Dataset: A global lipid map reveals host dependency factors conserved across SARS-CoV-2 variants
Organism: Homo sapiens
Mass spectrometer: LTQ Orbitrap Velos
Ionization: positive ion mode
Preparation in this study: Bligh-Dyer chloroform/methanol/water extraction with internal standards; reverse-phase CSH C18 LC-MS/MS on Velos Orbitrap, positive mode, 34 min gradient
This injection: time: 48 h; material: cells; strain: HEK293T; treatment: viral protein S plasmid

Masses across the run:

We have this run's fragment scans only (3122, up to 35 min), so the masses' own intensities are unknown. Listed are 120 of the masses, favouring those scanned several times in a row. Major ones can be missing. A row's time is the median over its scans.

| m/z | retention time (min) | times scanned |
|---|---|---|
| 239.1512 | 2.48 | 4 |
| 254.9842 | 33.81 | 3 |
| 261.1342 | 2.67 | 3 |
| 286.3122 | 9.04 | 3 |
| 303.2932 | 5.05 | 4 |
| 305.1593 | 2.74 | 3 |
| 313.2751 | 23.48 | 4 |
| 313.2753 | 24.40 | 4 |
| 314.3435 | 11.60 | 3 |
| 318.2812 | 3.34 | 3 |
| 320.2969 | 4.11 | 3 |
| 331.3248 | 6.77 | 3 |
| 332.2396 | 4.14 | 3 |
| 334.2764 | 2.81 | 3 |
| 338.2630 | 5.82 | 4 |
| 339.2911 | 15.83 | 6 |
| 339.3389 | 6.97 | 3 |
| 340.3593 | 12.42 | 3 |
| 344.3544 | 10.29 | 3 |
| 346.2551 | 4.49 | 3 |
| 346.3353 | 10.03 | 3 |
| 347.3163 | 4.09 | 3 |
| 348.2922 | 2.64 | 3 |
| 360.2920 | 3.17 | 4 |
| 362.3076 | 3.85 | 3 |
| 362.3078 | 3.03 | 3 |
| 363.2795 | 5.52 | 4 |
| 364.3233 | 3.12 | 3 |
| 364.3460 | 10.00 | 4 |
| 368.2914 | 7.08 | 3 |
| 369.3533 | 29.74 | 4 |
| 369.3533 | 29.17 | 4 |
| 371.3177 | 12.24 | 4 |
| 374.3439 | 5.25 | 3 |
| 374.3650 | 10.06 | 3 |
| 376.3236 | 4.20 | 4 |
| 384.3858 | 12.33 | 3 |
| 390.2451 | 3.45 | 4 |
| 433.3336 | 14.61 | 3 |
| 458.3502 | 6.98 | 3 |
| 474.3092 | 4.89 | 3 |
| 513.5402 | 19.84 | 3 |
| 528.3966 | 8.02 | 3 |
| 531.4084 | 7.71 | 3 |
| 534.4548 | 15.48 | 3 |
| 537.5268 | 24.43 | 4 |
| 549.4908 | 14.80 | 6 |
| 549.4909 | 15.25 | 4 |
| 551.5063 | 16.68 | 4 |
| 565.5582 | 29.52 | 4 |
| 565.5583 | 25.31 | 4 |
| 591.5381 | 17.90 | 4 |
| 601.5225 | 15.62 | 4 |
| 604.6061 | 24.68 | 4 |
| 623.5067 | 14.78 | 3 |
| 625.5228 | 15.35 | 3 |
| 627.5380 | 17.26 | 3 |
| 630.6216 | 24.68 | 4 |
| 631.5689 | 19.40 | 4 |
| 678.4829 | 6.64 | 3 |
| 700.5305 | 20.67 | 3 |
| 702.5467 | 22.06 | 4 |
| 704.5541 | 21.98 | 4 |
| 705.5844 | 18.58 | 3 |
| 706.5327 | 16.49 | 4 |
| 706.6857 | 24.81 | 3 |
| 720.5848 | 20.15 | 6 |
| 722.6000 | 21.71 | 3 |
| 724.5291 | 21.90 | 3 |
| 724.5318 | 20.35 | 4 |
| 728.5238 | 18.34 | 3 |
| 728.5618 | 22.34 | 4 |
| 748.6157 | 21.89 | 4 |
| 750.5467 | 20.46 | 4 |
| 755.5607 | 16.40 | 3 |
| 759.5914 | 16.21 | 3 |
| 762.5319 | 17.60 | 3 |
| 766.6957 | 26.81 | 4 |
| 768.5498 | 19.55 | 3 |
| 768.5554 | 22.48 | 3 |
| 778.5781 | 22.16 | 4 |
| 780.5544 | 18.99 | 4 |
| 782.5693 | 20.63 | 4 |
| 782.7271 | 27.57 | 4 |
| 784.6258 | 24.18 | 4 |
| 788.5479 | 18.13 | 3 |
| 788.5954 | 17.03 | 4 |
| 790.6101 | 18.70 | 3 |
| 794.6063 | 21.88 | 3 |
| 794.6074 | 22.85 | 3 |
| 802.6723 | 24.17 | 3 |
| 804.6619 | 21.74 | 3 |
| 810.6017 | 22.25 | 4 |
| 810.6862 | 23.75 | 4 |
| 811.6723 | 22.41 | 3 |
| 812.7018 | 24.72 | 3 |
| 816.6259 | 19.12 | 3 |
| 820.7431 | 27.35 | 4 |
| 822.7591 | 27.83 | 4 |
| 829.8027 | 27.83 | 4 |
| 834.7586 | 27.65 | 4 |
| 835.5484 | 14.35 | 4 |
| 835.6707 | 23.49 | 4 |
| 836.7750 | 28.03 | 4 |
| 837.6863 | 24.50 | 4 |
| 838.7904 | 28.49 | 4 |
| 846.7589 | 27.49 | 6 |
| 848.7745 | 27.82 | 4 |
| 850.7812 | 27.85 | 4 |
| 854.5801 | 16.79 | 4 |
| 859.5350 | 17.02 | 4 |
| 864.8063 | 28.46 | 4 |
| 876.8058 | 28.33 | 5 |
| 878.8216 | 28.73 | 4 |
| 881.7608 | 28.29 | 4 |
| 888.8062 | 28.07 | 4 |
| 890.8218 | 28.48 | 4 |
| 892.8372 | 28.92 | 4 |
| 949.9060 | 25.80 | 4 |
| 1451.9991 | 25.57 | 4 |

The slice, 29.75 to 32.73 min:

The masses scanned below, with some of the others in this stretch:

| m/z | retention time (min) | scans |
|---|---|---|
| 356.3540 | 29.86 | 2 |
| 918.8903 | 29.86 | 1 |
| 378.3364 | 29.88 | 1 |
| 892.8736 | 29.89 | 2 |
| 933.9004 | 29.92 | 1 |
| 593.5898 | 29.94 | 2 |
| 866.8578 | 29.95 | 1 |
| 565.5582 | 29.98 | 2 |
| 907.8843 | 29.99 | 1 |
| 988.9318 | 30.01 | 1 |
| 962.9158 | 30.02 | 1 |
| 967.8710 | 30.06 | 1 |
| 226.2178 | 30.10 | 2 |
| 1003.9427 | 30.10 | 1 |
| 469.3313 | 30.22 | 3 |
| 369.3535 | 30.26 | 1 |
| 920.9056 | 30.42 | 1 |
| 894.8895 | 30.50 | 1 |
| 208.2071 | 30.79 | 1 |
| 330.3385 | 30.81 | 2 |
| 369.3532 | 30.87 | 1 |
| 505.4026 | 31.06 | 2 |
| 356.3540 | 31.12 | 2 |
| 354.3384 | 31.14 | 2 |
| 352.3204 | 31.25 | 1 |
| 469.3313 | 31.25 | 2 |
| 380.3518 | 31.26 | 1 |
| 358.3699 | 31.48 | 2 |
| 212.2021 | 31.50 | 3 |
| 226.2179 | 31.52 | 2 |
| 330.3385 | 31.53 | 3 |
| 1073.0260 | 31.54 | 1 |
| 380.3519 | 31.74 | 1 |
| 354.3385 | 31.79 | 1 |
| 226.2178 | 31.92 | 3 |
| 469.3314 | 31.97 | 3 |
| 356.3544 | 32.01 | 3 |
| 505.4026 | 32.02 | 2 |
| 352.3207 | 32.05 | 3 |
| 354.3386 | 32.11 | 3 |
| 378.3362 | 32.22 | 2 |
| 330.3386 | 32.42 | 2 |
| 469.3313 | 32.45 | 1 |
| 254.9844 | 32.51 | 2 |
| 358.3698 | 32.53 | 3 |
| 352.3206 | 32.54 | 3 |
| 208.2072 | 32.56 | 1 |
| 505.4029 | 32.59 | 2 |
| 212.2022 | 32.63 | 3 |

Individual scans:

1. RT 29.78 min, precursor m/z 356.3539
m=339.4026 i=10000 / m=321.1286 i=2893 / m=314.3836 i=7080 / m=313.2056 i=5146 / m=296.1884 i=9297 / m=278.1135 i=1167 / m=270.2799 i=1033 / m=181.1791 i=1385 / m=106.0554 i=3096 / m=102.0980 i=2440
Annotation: Best ion formula, uncertain: C22H46NO2+. Much of the strong signal is not assigned to this ion.

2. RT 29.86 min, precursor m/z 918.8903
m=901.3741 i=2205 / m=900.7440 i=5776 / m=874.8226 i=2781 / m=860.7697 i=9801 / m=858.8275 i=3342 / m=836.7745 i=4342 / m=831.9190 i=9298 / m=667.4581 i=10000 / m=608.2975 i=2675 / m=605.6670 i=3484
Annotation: Best ion formula, uncertain: C59H116NO5+.

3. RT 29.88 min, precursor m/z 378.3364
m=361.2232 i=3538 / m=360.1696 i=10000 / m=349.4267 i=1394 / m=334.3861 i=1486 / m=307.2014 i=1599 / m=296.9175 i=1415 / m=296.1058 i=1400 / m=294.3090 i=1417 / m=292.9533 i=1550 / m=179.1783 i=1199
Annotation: The ion is C22H45NNaO2+. This ion alone may not settle the call. Much of the strong signal is not assigned to this ion.

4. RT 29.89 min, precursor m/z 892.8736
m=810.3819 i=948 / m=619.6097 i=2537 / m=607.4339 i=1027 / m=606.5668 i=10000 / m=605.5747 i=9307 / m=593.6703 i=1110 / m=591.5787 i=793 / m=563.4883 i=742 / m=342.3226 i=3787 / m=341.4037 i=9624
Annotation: Best ion formula, uncertain: C57H114NO5+. Much of the strong signal is not assigned to this ion.

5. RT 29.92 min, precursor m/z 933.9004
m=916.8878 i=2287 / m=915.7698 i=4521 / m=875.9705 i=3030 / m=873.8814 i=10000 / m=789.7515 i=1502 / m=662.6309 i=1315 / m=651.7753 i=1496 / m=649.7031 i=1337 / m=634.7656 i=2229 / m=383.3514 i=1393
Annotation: Best ion formula, uncertain: C59H117N2O5+. This ion alone may not settle the call.

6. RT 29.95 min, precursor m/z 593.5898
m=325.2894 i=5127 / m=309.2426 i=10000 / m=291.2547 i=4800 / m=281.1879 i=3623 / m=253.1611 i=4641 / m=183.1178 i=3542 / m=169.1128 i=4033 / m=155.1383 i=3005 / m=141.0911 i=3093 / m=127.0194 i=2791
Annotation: Best ion formula, uncertain: C39H77O3+. A better scan would help confirm this.

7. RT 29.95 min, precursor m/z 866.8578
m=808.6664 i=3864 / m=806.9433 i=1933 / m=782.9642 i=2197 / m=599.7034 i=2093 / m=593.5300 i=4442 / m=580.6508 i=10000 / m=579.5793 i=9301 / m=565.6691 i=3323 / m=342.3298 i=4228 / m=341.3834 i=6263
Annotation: Best ion formula, uncertain: C55H112NO5+. A better scan would help confirm this.

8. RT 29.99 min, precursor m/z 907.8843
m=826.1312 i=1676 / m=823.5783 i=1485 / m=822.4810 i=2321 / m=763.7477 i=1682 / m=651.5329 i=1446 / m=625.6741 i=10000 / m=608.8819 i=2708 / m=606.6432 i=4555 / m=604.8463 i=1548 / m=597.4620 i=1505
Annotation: Best ion formula, uncertain: C57H115N2O5+. This ion alone may not settle the call.

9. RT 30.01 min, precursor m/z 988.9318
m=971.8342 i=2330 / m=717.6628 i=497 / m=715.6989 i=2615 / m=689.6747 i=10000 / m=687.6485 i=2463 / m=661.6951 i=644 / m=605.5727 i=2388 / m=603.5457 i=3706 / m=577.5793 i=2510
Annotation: The ion is C63H122NO6+.

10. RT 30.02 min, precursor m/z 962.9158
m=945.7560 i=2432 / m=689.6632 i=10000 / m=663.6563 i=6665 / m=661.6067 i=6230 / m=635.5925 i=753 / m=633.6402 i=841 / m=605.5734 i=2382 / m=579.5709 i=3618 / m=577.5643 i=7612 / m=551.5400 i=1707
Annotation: The ion is C61H120NO6+.

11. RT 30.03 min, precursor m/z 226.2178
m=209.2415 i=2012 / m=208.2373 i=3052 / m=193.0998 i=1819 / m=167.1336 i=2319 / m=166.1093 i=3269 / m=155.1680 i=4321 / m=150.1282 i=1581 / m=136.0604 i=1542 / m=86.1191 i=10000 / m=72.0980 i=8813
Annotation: Best ion formula, uncertain: C14H28NO+. A better scan would help confirm this. Much of the strong signal is not assigned to this ion.

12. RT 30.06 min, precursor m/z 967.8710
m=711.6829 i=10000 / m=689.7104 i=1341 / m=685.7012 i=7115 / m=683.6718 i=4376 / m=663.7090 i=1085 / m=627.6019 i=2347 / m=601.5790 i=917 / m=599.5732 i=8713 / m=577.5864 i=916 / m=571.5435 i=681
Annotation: The ion is C61H116NaO6+. This ion alone may not settle the call.

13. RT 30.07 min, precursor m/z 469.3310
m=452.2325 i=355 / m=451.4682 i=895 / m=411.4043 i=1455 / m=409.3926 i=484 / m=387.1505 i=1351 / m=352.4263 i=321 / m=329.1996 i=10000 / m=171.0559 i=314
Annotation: Best ion formula, uncertain: C28H46NaO4+. A better scan would help confirm this. Much of the strong signal is not assigned to this ion.

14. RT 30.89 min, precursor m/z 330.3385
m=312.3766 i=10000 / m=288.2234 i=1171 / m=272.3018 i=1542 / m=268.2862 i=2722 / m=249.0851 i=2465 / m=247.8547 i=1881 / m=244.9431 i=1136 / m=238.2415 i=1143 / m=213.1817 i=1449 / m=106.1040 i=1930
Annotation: Best ion formula, uncertain: C20H44NO2+. Much of the strong signal is not assigned to this ion.

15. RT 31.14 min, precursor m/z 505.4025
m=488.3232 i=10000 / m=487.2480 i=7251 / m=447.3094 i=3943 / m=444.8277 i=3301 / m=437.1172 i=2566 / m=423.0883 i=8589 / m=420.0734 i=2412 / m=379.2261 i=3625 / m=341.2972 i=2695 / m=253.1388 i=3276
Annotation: Best ion formula, uncertain: C30H53N2O4+. A better scan would help confirm this. Much of the strong signal is not assigned to this ion.

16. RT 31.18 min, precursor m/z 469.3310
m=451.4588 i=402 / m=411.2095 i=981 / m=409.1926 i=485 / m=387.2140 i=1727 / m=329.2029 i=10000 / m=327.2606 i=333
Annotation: Best ion formula, uncertain: C28H46NaO4+. A better scan would help confirm this. Much of the strong signal is not assigned to this ion.

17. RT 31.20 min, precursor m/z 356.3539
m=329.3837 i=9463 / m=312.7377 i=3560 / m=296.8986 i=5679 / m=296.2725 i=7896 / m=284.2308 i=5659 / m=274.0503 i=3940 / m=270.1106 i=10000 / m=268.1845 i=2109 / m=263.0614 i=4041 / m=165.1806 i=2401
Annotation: The ion is C22H46NO2+. Much of the strong signal is not assigned to this ion.

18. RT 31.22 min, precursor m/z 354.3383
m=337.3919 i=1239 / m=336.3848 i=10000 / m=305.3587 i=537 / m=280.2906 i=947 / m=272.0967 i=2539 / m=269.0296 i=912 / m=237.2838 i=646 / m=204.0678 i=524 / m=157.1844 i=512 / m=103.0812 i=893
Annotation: Best ion formula, uncertain: C22H44NO2+. Much of the strong signal is not assigned to this ion.

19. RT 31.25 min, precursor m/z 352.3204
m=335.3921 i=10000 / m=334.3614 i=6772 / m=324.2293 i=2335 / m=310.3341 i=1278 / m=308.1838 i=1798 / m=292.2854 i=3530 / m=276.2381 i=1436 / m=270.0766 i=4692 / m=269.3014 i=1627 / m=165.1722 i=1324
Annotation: Best ion formula, uncertain: C20H43NNaO2+. This ion alone may not settle the call. Much of the strong signal is not assigned to this ion.

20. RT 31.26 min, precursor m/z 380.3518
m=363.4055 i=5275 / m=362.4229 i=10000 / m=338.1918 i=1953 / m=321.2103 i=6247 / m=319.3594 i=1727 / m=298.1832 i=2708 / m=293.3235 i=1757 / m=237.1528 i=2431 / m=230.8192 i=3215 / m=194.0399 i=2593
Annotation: Best ion formula, uncertain: C22H47NNaO2+. This ion alone may not settle the call. Much of the strong signal is not assigned to this ion.

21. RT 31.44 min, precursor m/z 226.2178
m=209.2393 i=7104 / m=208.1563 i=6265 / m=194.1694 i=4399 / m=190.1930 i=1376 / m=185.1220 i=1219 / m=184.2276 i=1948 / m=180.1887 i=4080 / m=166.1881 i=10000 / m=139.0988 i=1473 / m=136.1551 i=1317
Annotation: Best ion formula, uncertain: C14H28NO+. A better scan would help confirm this. Much of the strong signal is not assigned to this ion.

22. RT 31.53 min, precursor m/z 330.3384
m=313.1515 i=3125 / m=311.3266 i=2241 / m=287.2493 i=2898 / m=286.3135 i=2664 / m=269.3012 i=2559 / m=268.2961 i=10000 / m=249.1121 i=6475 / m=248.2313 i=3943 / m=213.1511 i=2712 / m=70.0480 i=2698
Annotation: The ion is C20H44NO2+. Much of the strong signal is not assigned to this ion.

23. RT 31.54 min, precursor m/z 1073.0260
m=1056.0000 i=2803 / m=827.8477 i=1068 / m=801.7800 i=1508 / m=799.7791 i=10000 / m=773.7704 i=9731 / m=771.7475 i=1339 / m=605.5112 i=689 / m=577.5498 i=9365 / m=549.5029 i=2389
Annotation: The ion is C69H134NO6+. A better scan would help confirm this.

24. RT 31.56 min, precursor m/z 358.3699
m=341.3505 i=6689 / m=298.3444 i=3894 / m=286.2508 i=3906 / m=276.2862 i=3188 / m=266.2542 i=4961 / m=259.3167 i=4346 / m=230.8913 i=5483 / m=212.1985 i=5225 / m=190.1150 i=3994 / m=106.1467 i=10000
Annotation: Best ion formula, uncertain: C22H48NO2+. Much of the strong signal is not assigned to this ion.

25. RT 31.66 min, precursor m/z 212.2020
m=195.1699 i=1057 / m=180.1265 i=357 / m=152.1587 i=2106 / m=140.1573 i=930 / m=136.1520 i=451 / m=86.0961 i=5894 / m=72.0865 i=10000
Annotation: Best ion formula, uncertain: C13H26NO+. A better scan would help confirm this. Much of the strong signal is not assigned to this ion.

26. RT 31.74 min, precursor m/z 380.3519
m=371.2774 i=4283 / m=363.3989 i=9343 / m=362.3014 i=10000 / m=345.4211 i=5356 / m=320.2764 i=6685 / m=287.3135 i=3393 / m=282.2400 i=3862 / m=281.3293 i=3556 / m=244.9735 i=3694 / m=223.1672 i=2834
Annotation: Best ion formula, uncertain: C22H47NNaO2+. This ion alone may not settle the call.

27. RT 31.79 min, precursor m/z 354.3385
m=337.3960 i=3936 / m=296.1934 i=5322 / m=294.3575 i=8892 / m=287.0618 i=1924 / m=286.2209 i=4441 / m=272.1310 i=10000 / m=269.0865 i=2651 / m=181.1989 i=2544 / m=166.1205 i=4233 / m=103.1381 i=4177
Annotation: Best ion formula, uncertain: C22H44NO2+. Much of the strong signal is not assigned to this ion.

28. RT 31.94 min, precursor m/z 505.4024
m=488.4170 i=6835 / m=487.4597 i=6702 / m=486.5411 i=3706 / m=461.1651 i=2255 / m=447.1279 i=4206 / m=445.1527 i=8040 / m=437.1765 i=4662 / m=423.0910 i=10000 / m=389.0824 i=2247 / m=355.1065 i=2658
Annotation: Best ion formula, uncertain: C30H53N2O4+. A better scan would help confirm this. Much of the strong signal is not assigned to this ion.

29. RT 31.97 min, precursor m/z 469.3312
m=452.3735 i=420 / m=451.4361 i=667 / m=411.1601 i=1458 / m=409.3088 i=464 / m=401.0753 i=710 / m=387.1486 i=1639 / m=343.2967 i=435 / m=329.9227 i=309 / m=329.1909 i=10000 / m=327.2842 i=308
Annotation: Best ion formula, uncertain: C28H46NaO4+. A better scan would help confirm this. Much of the strong signal is not assigned to this ion.

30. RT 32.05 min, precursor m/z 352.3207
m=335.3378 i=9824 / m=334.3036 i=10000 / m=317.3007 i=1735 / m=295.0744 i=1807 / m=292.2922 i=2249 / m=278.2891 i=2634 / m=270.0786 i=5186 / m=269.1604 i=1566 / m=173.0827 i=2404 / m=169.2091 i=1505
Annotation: Best ion formula, uncertain: C20H43NNaO2+. This ion alone may not settle the call. Much of the strong signal is not assigned to this ion.

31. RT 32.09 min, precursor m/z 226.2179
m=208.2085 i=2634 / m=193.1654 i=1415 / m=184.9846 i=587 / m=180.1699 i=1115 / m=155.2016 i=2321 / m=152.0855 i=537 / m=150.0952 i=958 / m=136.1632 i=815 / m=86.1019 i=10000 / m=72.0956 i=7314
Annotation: Best ion formula, uncertain: C14H28NO+. A better scan would help confirm this. Much of the strong signal is not assigned to this ion.

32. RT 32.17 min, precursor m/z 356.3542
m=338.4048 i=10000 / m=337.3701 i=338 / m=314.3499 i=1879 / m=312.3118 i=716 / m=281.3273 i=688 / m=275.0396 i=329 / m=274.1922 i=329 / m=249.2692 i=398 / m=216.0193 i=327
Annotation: The ion is C22H46NO2+. Much of the strong signal is not assigned to this ion.

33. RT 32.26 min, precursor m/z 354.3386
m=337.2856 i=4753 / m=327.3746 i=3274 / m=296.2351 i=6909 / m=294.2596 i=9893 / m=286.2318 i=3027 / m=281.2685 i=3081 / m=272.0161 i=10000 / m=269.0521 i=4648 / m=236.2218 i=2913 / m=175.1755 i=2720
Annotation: Best ion formula, uncertain: C22H44NO2+. Much of the strong signal is not assigned to this ion.

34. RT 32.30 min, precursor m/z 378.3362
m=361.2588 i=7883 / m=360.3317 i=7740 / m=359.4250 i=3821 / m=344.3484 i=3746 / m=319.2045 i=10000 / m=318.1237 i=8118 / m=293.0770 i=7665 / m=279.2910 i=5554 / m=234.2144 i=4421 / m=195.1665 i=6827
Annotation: The ion is C22H45NNaO2+. This ion alone may not settle the call. Much of the strong signal is not assigned to this ion.

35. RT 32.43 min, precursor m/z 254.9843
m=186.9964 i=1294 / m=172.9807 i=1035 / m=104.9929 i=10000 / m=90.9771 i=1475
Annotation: Probably not a sample metabolite as such: salt cluster ion, C5H7O6Na4+.

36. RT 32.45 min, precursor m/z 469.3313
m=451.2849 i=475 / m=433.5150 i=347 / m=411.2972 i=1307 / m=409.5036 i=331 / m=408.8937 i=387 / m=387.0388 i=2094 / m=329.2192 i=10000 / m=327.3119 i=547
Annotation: Best ion formula, uncertain: C28H46NaO4+. A better scan would help confirm this. Much of the strong signal is not assigned to this ion.

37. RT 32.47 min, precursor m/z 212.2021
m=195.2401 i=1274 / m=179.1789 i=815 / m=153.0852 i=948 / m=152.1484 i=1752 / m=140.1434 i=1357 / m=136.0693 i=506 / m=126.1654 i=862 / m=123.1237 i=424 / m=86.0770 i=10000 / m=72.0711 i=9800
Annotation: Best ion formula, uncertain: C13H26NO+. A better scan would help confirm this. Much of the strong signal is not assigned to this ion.

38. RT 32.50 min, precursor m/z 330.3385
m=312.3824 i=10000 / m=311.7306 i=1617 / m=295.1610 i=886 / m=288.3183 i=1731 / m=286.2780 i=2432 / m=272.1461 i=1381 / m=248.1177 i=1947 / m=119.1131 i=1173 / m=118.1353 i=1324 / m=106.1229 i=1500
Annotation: Best ion formula, uncertain: C20H44NO2+. Much of the strong signal is not assigned to this ion.

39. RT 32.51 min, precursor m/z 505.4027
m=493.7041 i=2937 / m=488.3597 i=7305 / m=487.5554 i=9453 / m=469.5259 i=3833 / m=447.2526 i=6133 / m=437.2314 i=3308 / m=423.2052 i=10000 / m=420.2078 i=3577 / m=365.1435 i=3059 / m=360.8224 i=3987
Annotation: Best ion formula, uncertain: C30H53N2O4+. A better scan would help confirm this. Much of the strong signal is not assigned to this ion.

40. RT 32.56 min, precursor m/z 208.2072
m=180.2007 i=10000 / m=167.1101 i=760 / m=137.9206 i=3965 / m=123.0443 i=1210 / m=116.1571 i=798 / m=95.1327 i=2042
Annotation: Best ion formula, uncertain: C14H26N+. Much of the strong signal is not assigned to this ion.

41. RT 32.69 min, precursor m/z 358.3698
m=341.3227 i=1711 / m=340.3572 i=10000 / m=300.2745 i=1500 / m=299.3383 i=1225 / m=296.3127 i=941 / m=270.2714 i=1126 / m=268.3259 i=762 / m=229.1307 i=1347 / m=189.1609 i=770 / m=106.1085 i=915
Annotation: Best ion formula, uncertain: C22H48NO2+.

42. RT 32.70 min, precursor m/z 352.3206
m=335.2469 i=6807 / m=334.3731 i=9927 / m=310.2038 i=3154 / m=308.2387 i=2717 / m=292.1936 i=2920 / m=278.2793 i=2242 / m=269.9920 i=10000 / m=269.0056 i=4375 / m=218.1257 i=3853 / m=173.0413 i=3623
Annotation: Best ion formula, uncertain: C20H43NNaO2+. This ion alone may not settle the call. Much of the strong signal is not assigned to this ion.

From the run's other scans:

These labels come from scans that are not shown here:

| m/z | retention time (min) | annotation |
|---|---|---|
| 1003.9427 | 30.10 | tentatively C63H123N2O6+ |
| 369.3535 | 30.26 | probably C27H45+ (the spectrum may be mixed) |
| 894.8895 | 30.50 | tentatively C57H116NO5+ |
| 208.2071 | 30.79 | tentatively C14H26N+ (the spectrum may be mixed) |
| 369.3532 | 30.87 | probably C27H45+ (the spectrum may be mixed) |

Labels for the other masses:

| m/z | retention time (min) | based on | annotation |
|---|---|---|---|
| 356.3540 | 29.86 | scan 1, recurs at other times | tentatively C22H46NO2+ (the spectrum may be mixed) (perhaps background, or a peak's tail) |
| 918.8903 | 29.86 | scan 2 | tentatively C59H116NO5+ |
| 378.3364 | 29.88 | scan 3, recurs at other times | probably C22H45NNaO2+ (the spectrum may be mixed) (perhaps background, or a peak's tail) |
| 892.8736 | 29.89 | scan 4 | tentatively C57H114NO5+ (the spectrum may be mixed) |
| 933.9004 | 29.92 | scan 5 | tentatively C59H117N2O5+ |
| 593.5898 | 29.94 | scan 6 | tentatively C39H77O3+ |
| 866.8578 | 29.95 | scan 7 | tentatively C55H112NO5+ |
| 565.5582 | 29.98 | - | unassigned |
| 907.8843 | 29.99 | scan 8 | tentatively C57H115N2O5+ |
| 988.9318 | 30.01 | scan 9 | probably C63H122NO6+ |
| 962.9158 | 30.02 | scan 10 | probably C61H120NO6+ |
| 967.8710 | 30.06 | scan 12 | probably C61H116NaO6+ |
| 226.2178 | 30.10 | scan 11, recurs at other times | tentatively C14H28NO+ (the spectrum may be mixed) (perhaps background, or a peak's tail) |
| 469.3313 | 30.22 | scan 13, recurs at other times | tentatively C28H46NaO4+ (the spectrum may be mixed) (perhaps background, or a peak's tail) |
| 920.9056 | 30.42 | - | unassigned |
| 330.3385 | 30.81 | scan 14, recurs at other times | tentatively C20H44NO2+ (the spectrum may be mixed) (perhaps background, or a peak's tail) |
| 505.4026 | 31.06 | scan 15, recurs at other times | tentatively C30H53N2O4+ (the spectrum may be mixed) (perhaps background, or a peak's tail) |
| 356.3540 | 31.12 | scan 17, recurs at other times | probably C22H46NO2+ (the spectrum may be mixed) (perhaps background, or a peak's tail) |
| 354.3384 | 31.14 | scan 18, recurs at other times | tentatively C22H44NO2+ (the spectrum may be mixed) (perhaps background, or a peak's tail) |
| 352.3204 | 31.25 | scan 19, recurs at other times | tentatively C20H43NNaO2+ (the spectrum may be mixed) (perhaps background, or a peak's tail) |
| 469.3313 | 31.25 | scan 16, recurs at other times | tentatively C28H46NaO4+ (the spectrum may be mixed) (perhaps background, or a peak's tail) |
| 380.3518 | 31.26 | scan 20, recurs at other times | tentatively C22H47NNaO2+ (the spectrum may be mixed) (perhaps background, or a peak's tail) |
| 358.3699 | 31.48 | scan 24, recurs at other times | tentatively C22H48NO2+ (the spectrum may be mixed) (perhaps background, or a peak's tail) |
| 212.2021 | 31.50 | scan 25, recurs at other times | tentatively C13H26NO+ (the spectrum may be mixed) (perhaps background, or a peak's tail) |
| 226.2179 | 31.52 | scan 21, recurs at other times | tentatively C14H28NO+ (the spectrum may be mixed) (perhaps background, or a peak's tail) |
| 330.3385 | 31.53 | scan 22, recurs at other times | probably C20H44NO2+ (the spectrum may be mixed) (perhaps background, or a peak's tail) |
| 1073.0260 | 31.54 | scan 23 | probably C69H134NO6+ |
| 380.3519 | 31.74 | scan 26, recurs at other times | tentatively C22H47NNaO2+ (perhaps background, or a peak's tail) |
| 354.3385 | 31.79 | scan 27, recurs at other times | tentatively C22H44NO2+ (the spectrum may be mixed) (perhaps background, or a peak's tail) |
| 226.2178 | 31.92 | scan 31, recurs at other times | tentatively C14H28NO+ (the spectrum may be mixed) (perhaps background, or a peak's tail) |
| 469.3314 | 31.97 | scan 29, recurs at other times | tentatively C28H46NaO4+ (the spectrum may be mixed) (perhaps background, or a peak's tail) |
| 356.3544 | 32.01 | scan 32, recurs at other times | probably C22H46NO2+ (the spectrum may be mixed) (perhaps background, or a peak's tail) |
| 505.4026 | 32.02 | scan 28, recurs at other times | tentatively C30H53N2O4+ (the spectrum may be mixed) (perhaps background, or a peak's tail) |
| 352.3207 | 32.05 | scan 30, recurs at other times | tentatively C20H43NNaO2+ (the spectrum may be mixed) (perhaps background, or a peak's tail) |
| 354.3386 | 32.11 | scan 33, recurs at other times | tentatively C22H44NO2+ (the spectrum may be mixed) (perhaps background, or a peak's tail) |
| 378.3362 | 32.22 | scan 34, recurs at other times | probably C22H45NNaO2+ (the spectrum may be mixed) (perhaps background, or a peak's tail) |
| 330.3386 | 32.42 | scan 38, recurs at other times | tentatively C20H44NO2+ (the spectrum may be mixed) (perhaps background, or a peak's tail) |
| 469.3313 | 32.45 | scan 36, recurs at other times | tentatively C28H46NaO4+ (the spectrum may be mixed) (perhaps background, or a peak's tail) |
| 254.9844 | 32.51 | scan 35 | probably a salt cluster ion |
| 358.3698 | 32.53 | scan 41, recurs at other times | tentatively C22H48NO2+ (perhaps background, or a peak's tail) |
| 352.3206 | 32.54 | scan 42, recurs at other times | tentatively C20H43NNaO2+ (the spectrum may be mixed) (perhaps background, or a peak's tail) |
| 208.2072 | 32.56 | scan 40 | tentatively C14H26N+ (the spectrum may be mixed) |
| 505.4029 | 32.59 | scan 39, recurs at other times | tentatively C30H53N2O4+ (the spectrum may be mixed) (perhaps background, or a peak's tail) |
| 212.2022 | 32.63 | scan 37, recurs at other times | tentatively C13H26NO+ (the spectrum may be mixed) (perhaps background, or a peak's tail) |